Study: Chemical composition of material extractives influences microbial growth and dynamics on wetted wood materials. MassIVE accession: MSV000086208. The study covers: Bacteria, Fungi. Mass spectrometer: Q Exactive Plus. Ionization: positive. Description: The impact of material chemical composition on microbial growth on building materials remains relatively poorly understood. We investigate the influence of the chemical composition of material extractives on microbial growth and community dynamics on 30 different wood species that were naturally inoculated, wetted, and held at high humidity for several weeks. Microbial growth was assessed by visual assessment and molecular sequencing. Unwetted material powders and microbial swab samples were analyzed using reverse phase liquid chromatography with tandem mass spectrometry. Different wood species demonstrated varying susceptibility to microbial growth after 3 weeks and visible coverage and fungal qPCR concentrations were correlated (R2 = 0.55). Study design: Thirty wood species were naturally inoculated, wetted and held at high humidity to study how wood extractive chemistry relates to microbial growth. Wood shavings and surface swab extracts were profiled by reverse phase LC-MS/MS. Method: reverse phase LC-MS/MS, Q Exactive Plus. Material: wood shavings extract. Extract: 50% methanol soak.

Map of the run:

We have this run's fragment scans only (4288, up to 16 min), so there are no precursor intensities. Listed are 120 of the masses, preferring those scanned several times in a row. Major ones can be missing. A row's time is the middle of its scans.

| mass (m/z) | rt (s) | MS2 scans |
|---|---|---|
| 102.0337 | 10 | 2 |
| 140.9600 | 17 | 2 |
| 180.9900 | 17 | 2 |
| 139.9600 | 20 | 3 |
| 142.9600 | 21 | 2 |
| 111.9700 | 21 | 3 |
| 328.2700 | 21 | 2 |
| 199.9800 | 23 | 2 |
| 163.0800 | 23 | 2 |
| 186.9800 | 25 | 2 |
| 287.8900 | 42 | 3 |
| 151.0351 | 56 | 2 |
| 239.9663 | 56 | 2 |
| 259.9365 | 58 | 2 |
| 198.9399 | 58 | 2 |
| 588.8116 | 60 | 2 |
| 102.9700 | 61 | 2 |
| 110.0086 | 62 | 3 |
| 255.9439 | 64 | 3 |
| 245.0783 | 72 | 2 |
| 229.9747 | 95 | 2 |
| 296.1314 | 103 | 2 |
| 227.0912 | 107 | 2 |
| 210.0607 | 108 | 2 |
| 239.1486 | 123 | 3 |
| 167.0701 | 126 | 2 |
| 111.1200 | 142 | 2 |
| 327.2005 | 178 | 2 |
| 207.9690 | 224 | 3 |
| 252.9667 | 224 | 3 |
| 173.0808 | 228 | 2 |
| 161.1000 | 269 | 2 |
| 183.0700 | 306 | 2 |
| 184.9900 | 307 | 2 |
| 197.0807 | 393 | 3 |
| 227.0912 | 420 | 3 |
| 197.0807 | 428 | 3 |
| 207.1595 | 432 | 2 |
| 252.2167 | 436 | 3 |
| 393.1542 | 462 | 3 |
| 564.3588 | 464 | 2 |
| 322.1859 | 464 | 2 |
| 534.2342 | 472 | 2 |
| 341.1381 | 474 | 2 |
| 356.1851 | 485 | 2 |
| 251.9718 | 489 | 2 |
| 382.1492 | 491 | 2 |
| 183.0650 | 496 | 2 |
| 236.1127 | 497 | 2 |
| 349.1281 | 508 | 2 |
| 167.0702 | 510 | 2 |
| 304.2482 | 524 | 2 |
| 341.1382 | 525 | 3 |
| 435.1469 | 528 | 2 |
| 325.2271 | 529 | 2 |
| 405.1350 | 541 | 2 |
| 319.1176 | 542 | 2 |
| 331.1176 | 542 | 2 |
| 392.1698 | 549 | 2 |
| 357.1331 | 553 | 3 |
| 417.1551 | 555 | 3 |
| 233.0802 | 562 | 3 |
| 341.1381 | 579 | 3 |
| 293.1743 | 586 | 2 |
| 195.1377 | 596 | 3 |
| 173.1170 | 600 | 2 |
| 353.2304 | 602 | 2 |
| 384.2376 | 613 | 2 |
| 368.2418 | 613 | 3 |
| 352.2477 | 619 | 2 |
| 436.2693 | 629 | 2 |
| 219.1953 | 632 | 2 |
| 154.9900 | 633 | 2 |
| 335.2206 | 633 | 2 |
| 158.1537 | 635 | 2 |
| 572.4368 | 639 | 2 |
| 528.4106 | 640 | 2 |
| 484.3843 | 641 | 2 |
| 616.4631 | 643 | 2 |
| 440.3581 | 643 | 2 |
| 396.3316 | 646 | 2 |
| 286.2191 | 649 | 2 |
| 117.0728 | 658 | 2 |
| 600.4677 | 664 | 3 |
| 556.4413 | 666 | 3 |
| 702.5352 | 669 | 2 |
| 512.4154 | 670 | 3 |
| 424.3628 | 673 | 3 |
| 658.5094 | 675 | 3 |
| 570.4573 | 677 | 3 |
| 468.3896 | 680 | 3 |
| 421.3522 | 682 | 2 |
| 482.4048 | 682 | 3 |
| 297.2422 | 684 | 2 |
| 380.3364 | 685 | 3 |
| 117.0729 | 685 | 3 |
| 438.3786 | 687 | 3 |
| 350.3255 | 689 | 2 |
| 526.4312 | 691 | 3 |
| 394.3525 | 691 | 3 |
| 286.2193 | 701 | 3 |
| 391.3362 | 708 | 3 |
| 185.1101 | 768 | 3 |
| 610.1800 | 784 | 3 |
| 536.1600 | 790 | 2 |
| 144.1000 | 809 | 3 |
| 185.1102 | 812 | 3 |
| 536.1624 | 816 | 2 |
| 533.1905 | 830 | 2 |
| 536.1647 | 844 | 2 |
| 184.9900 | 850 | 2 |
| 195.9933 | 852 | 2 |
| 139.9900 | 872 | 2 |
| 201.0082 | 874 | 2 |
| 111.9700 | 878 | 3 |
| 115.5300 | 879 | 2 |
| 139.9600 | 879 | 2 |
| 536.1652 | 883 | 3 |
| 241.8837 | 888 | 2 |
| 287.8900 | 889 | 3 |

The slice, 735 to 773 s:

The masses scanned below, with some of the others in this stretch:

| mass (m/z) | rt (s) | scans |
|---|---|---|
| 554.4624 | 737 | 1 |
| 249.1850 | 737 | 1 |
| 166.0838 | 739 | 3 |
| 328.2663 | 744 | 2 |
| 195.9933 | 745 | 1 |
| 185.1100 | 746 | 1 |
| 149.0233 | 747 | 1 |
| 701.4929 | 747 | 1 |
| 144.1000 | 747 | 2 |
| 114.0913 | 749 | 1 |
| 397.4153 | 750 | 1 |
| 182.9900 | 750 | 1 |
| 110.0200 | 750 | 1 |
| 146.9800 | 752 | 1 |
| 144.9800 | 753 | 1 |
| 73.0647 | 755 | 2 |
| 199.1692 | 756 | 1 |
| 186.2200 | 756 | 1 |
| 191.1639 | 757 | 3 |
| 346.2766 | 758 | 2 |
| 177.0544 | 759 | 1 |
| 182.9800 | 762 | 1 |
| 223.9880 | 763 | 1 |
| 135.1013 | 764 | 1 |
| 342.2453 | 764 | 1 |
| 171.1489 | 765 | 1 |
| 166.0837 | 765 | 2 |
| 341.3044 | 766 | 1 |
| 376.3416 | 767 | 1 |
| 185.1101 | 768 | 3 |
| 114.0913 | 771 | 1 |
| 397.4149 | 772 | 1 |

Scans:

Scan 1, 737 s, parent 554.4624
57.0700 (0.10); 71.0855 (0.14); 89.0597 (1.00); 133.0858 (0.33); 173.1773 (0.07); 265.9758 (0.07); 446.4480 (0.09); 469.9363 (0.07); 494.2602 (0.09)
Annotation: Tentatively CCCCCCCCCCCCCCCOCCOCCOCCOCCOCCOCCOCCO or a related isomer (C29H60O8, [M+NH4]+).
Assigned peaks: m/z 71.0855 C5H11+; m/z 57.0700 C4H9+

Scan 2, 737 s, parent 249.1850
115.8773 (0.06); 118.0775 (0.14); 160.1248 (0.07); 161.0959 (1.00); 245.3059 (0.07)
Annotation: Ion formula C16H25O2+; adduct and structure open.
Assigned peaks: m/z 161.0959 C11H13O+ (loss of C5H12O); m/z 118.0775 C9H10+•
Structure candidates for C16H24O2 [M+H]+, most likely first: 14% 2,5-bis(2-methylbutan-2-yl)cyclohexa-2,5-diene-1,4-dione, CCC(C)(C)C1=CC(=O)C(C(C)(C)CC)=CC1=O; 86% not listed

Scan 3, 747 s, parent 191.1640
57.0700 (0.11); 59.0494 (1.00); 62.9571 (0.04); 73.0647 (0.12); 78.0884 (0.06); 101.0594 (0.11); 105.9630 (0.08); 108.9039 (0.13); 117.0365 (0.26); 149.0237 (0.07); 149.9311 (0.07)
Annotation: Ion C10H23O3+, likely [M+H]+ of C10H22O3; structure open. Class: Organooxygen compounds.
Assigned peaks: m/z 101.0594 C5H9O2+; m/z 73.0647 C4H9O+; m/z 59.0494 C3H7O+; m/z 57.0700 C4H9+
Structure candidates for C10H22O3 [M+H]+, most likely first: 17% 1-(1-butoxypropan-2-yloxy)propan-2-ol, CCCCOCC(C)OCC(C)O; 3% 3-(3-butoxypropoxy)propan-1-ol, CCCCOCCCOCCCO (in silico); 80% not listed

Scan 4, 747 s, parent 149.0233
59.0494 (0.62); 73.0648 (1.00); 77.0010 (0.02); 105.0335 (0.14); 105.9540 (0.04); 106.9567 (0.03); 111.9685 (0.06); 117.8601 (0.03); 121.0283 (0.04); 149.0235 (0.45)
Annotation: Ion formula C8H5O3+; adduct and structure open. This scan alone may not settle the call. Much of the strong signal is not assigned to this ion.

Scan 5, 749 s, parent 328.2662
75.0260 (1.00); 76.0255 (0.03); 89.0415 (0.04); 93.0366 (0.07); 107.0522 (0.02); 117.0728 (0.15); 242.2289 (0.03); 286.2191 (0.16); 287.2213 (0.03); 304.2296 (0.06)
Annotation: Precursor loses C3H6 to 286.2191. Tentative formulas, best first: C19H38NOS+ 0.36. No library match.

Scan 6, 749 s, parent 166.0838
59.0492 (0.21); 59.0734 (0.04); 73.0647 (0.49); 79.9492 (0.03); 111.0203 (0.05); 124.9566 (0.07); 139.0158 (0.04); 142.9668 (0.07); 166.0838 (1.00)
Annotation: Tentative composition C7H13NNaO2+. This ion alone may not settle the call.
Assigned peaks: m/z 166.0838 precursor; m/z 73.0647 C4H9O+ (loss of C3H4NNaO); m/z 59.0492 C3H7O+

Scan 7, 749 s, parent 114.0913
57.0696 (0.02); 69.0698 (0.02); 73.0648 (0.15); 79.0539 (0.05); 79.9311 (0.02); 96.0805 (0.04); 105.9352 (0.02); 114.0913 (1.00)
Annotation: Ion formula C6H12NO+; adduct and structure open.
Assigned peaks: m/z 114.0913 precursor; m/z 96.0805 C6H10N+ (loss of H2O); m/z 79.0539 C6H7+ (loss of H2O + NH3); m/z 73.0648 C4H9O+ (loss of C2H3N); m/z 69.0698 C5H9+ (loss of CH3NO); m/z 57.0696 C4H9+ (loss of C2H3NO)

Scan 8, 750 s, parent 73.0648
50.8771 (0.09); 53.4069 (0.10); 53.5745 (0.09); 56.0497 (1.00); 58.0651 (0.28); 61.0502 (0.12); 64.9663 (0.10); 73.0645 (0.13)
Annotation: Tentative composition C4H9O+. Much of the strong signal is not assigned to this ion.

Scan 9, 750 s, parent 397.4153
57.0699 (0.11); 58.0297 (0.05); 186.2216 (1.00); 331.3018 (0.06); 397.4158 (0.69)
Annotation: Ion formula C25H53N2O+; adduct and structure open. Class: Organic carbonic acids and derivatives.
Assigned peaks: m/z 397.4158 precursor; m/z 186.2216 C12H28N+; m/z 58.0297 C2H4NO+; m/z 57.0699 C4H9+
Structure candidates for C25H52N2O [M+H]+, most likely first: 40% 1,3-didodecylurea, CCCCCCCCCCCCNC(=O)NCCCCCCCCCCCC; 60% not listed

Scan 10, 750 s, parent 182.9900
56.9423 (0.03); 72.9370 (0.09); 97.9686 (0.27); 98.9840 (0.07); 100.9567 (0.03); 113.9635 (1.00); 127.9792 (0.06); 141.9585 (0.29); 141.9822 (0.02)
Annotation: Likely inorganic or metal-containing ion.

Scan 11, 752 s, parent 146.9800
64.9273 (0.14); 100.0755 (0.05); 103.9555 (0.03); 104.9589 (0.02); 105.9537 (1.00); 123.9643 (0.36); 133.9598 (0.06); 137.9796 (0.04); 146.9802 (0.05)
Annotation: Likely inorganic or metal-containing ion. This scan alone may not settle the call.

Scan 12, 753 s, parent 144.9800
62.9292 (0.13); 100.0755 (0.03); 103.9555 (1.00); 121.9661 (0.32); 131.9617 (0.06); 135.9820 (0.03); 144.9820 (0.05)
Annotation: Likely inorganic or metal-containing ion.

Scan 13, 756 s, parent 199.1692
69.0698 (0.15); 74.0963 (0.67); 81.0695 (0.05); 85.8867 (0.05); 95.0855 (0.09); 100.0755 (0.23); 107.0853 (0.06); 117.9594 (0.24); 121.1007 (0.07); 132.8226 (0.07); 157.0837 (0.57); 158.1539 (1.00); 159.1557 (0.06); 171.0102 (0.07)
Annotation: Ion C12H23O2+, likely [M+H]+ of C12H22O2; structure open. Much of the strong signal is not assigned to this ion.

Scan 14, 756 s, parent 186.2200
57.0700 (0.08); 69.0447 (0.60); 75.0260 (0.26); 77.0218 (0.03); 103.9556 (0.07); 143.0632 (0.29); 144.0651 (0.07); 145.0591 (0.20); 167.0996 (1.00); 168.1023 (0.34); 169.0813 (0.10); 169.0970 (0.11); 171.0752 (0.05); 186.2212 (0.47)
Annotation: Small ions: 57.0700 C4H9+. No confident formula. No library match.

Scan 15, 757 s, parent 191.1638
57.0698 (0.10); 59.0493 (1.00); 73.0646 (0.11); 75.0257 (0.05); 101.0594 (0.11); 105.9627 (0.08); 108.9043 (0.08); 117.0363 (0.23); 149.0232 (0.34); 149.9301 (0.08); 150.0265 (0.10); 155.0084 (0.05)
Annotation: Ion C10H23O3+, likely [M+H]+ of C10H22O3; structure open. Class: Organooxygen compounds.
Assigned peaks: m/z 101.0594 C5H9O2+; m/z 73.0646 C4H9O+; m/z 59.0493 C3H7O+; m/z 57.0698 C4H9+
Structure candidates for C10H22O3 [M+H]+, most likely first: 17% 1-(1-butoxypropan-2-yloxy)propan-2-ol, CCCCOCC(C)OCC(C)O; 3% 3-(3-butoxypropoxy)propan-1-ol, CCCCOCCCOCCCO (in silico); 80% not listed

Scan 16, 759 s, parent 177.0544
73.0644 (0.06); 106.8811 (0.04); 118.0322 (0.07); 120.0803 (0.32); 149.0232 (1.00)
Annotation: Precursor loses C2H4 to 149.0232. No confident formula. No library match.

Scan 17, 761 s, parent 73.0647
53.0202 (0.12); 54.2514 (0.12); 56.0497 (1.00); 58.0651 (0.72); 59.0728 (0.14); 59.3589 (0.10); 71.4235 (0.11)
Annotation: Tentative composition C4H9O+. Much of the strong signal is not assigned to this ion.

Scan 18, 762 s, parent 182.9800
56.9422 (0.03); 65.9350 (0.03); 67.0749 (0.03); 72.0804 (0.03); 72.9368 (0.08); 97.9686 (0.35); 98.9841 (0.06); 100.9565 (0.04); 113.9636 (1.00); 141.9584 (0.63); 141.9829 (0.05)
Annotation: Likely inorganic or metal-containing ion.

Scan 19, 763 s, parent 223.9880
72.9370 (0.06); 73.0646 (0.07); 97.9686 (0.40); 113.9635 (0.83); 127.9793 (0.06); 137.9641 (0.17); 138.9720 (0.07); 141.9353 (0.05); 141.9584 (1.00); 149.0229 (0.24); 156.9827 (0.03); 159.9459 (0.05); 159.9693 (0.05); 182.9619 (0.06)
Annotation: Likely inorganic or metal-containing ion.

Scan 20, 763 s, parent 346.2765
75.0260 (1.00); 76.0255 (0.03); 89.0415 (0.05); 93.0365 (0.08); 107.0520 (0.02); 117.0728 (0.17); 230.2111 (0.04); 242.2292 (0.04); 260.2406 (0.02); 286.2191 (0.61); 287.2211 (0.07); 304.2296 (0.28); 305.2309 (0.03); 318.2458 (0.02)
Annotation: Precursor loses C3H6 to 304.2296. Tentative formulas, best first: C19H40NO2S+ 0.16. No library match.

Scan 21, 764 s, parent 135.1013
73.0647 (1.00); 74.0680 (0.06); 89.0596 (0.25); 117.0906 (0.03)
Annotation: Ion formula C6H15O3+; adduct and structure open. Class: Organooxygen compounds.
Assigned peaks: m/z 89.0596 C4H9O2+ (loss of C2H6O); m/z 73.0647 C4H9O+ (loss of C2H6O2)

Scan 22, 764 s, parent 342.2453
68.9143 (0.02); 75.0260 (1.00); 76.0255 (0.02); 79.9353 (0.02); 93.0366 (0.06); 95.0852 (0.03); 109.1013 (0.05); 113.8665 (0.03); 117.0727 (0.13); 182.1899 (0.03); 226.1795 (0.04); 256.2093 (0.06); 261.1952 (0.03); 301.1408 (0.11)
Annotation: Tentative formulas, best first: C19H36NO2S+ 0.77. Top candidate: [M+H]+ of C19H35NO2S. If C19H36NO2S+: peaks explained: 256.2093 C15H30NS+, 226.1795 C13H24NO2+, 117.0727 C6H13S+, 109.1013 C8H13+, 93.0366 C3H9OS+, 75.0260 C3H7S+. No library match.

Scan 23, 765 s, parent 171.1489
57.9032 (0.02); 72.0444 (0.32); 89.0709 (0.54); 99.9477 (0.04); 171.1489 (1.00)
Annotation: Ion C9H19N2O+, likely [M+H]+ of C9H18N2O; structure open.
Assigned peaks: m/z 171.1489 precursor; m/z 89.0709 C3H9N2O+ (loss of C6H10); m/z 72.0444 C3H6NO+ (loss of C6H13N)
Structure candidates for C9H18N2O [M+H]+, most likely first: 22% 3-Cyclohexyl-1,1-dimethylurea, CN(C)C(=O)NC1CCCCC1; 78% not listed

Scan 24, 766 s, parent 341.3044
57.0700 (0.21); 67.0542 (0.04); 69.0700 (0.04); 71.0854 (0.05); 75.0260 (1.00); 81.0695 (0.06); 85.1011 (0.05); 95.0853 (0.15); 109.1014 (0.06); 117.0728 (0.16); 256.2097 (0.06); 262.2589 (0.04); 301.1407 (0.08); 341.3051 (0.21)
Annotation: Ion formula C21H41O3+; adduct and structure open. This scan alone may not settle the call. Much of the strong signal is not assigned to this ion.

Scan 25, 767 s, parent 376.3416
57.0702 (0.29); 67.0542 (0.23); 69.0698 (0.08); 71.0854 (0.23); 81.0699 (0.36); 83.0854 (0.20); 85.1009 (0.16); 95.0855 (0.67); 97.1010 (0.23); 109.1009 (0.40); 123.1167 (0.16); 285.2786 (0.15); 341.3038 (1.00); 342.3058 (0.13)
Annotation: Tentative: MG 18:0 (C21H42O4, [M+NH4]+). Branching and the place of the chain on the backbone are not determined. Class: monoacylglycerol.
Assigned peaks: m/z 341.3038 C21H41O3+ (loss of H2O + NH3); m/z 285.2786 C18H37O2+ (loss of C3H9NO2); m/z 123.1167 C9H15+; m/z 109.1009 C8H13+; m/z 97.1010 C7H13+; m/z 95.0855 C7H11+; m/z 85.1009 C6H13+; m/z 83.0854 C6H11+; m/z 81.0699 C6H9+; m/z 71.0854 C5H11+

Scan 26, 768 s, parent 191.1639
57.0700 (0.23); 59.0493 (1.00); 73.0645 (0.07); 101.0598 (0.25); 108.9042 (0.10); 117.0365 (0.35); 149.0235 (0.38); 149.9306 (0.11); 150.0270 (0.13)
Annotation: Ion C10H23O3+, likely [M+H]+ of C10H22O3; structure open. Class: Organooxygen compounds.
Assigned peaks: m/z 101.0598 C5H9O2+; m/z 73.0645 C4H9O+; m/z 59.0493 C3H7O+; m/z 57.0700 C4H9+
Structure candidates for C10H22O3 [M+H]+, most likely first: 17% 1-(1-butoxypropan-2-yloxy)propan-2-ol, CCCCOCC(C)OCC(C)O; 3% 3-(3-butoxypropoxy)propan-1-ol, CCCCOCCCOCCCO (in silico); 80% not listed

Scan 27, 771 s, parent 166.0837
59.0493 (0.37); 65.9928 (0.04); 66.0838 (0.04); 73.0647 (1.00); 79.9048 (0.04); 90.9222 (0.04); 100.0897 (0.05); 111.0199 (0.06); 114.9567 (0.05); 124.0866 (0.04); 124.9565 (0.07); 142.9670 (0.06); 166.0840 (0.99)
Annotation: Tentative composition C7H13NNaO2+. This ion alone may not settle the call.
Assigned peaks: m/z 166.0840 precursor; m/z 73.0647 C4H9O+ (loss of C3H4NNaO); m/z 59.0493 C3H7O+

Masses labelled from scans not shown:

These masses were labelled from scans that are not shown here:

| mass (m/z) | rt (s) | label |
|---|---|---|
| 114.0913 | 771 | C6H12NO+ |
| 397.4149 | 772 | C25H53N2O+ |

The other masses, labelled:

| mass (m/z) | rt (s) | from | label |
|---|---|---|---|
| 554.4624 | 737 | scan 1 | tentatively CCCCCCCCCCCCCCCOCCOCCOCCOCCOCCOCCOCCO or an isomer, C29H60O8 [M+NH4]+, usually a lab contaminant |
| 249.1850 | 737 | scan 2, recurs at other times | C16H25O2+ (perhaps background, or a peak's tail) |
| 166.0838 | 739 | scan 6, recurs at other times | tentatively C7H13NNaO2+ (perhaps background, or a peak's tail) |
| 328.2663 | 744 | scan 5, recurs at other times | unknown (perhaps background, or a peak's tail) |
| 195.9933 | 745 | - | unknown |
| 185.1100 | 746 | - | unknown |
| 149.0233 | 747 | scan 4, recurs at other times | probably C8H5O3+ (the spectrum may be mixed) (perhaps background, or a peak's tail) |
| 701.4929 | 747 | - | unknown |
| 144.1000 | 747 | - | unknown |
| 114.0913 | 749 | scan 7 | C6H12NO+ |
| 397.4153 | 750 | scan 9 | C25H53N2O+ |
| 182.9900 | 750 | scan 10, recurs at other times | probably an inorganic or metal-containing ion (perhaps background, or a peak's tail) |
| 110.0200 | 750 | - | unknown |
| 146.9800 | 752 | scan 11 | probably an inorganic or metal-containing ion |
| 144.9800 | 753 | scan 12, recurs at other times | probably an inorganic or metal-containing ion (perhaps background, or a peak's tail) |
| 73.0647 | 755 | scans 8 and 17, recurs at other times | tentatively C4H9O+ (the spectrum may be mixed) (perhaps background, or a peak's tail) |
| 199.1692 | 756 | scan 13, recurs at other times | probably C12H22O2 [M+H]+ (the spectrum may be mixed) (perhaps background, or a peak's tail) |
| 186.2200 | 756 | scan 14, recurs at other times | unknown (perhaps background, or a peak's tail) |
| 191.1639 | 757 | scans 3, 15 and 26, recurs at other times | probably C10H22O3 [M+H]+ (perhaps background, or a peak's tail) |
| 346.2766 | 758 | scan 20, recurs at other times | unknown (perhaps background, or a peak's tail) |
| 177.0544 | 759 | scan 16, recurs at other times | unknown (perhaps background, or a peak's tail) |
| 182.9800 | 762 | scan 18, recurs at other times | probably an inorganic or metal-containing ion (perhaps background, or a peak's tail) |
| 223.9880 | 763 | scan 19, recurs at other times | probably an inorganic or metal-containing ion (perhaps background, or a peak's tail) |
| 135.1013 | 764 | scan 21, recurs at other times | C6H15O3+ (perhaps background, or a peak's tail) |
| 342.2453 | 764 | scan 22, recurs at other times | unknown (perhaps background, or a peak's tail) |
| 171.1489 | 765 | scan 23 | probably C9H18N2O [M+H]+ |
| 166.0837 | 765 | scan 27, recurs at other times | tentatively C7H13NNaO2+ (perhaps background, or a peak's tail) |
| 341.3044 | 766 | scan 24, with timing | probably [M+H-H2O]+ of the molecule that gives 376.3416 (tentatively MG 18:0 or an isomer) |
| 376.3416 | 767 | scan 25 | tentatively MG 18:0 or an isomer, C21H42O4 [M+NH4]+ |
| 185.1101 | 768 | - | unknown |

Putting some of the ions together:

- At 767 s, 2 masses probably come from one molecule, tentatively MG 18:0 or an isomer (C21H42O4): 376.3416 [M+NH4]+ and 341.3044 [M+H-H2O]+.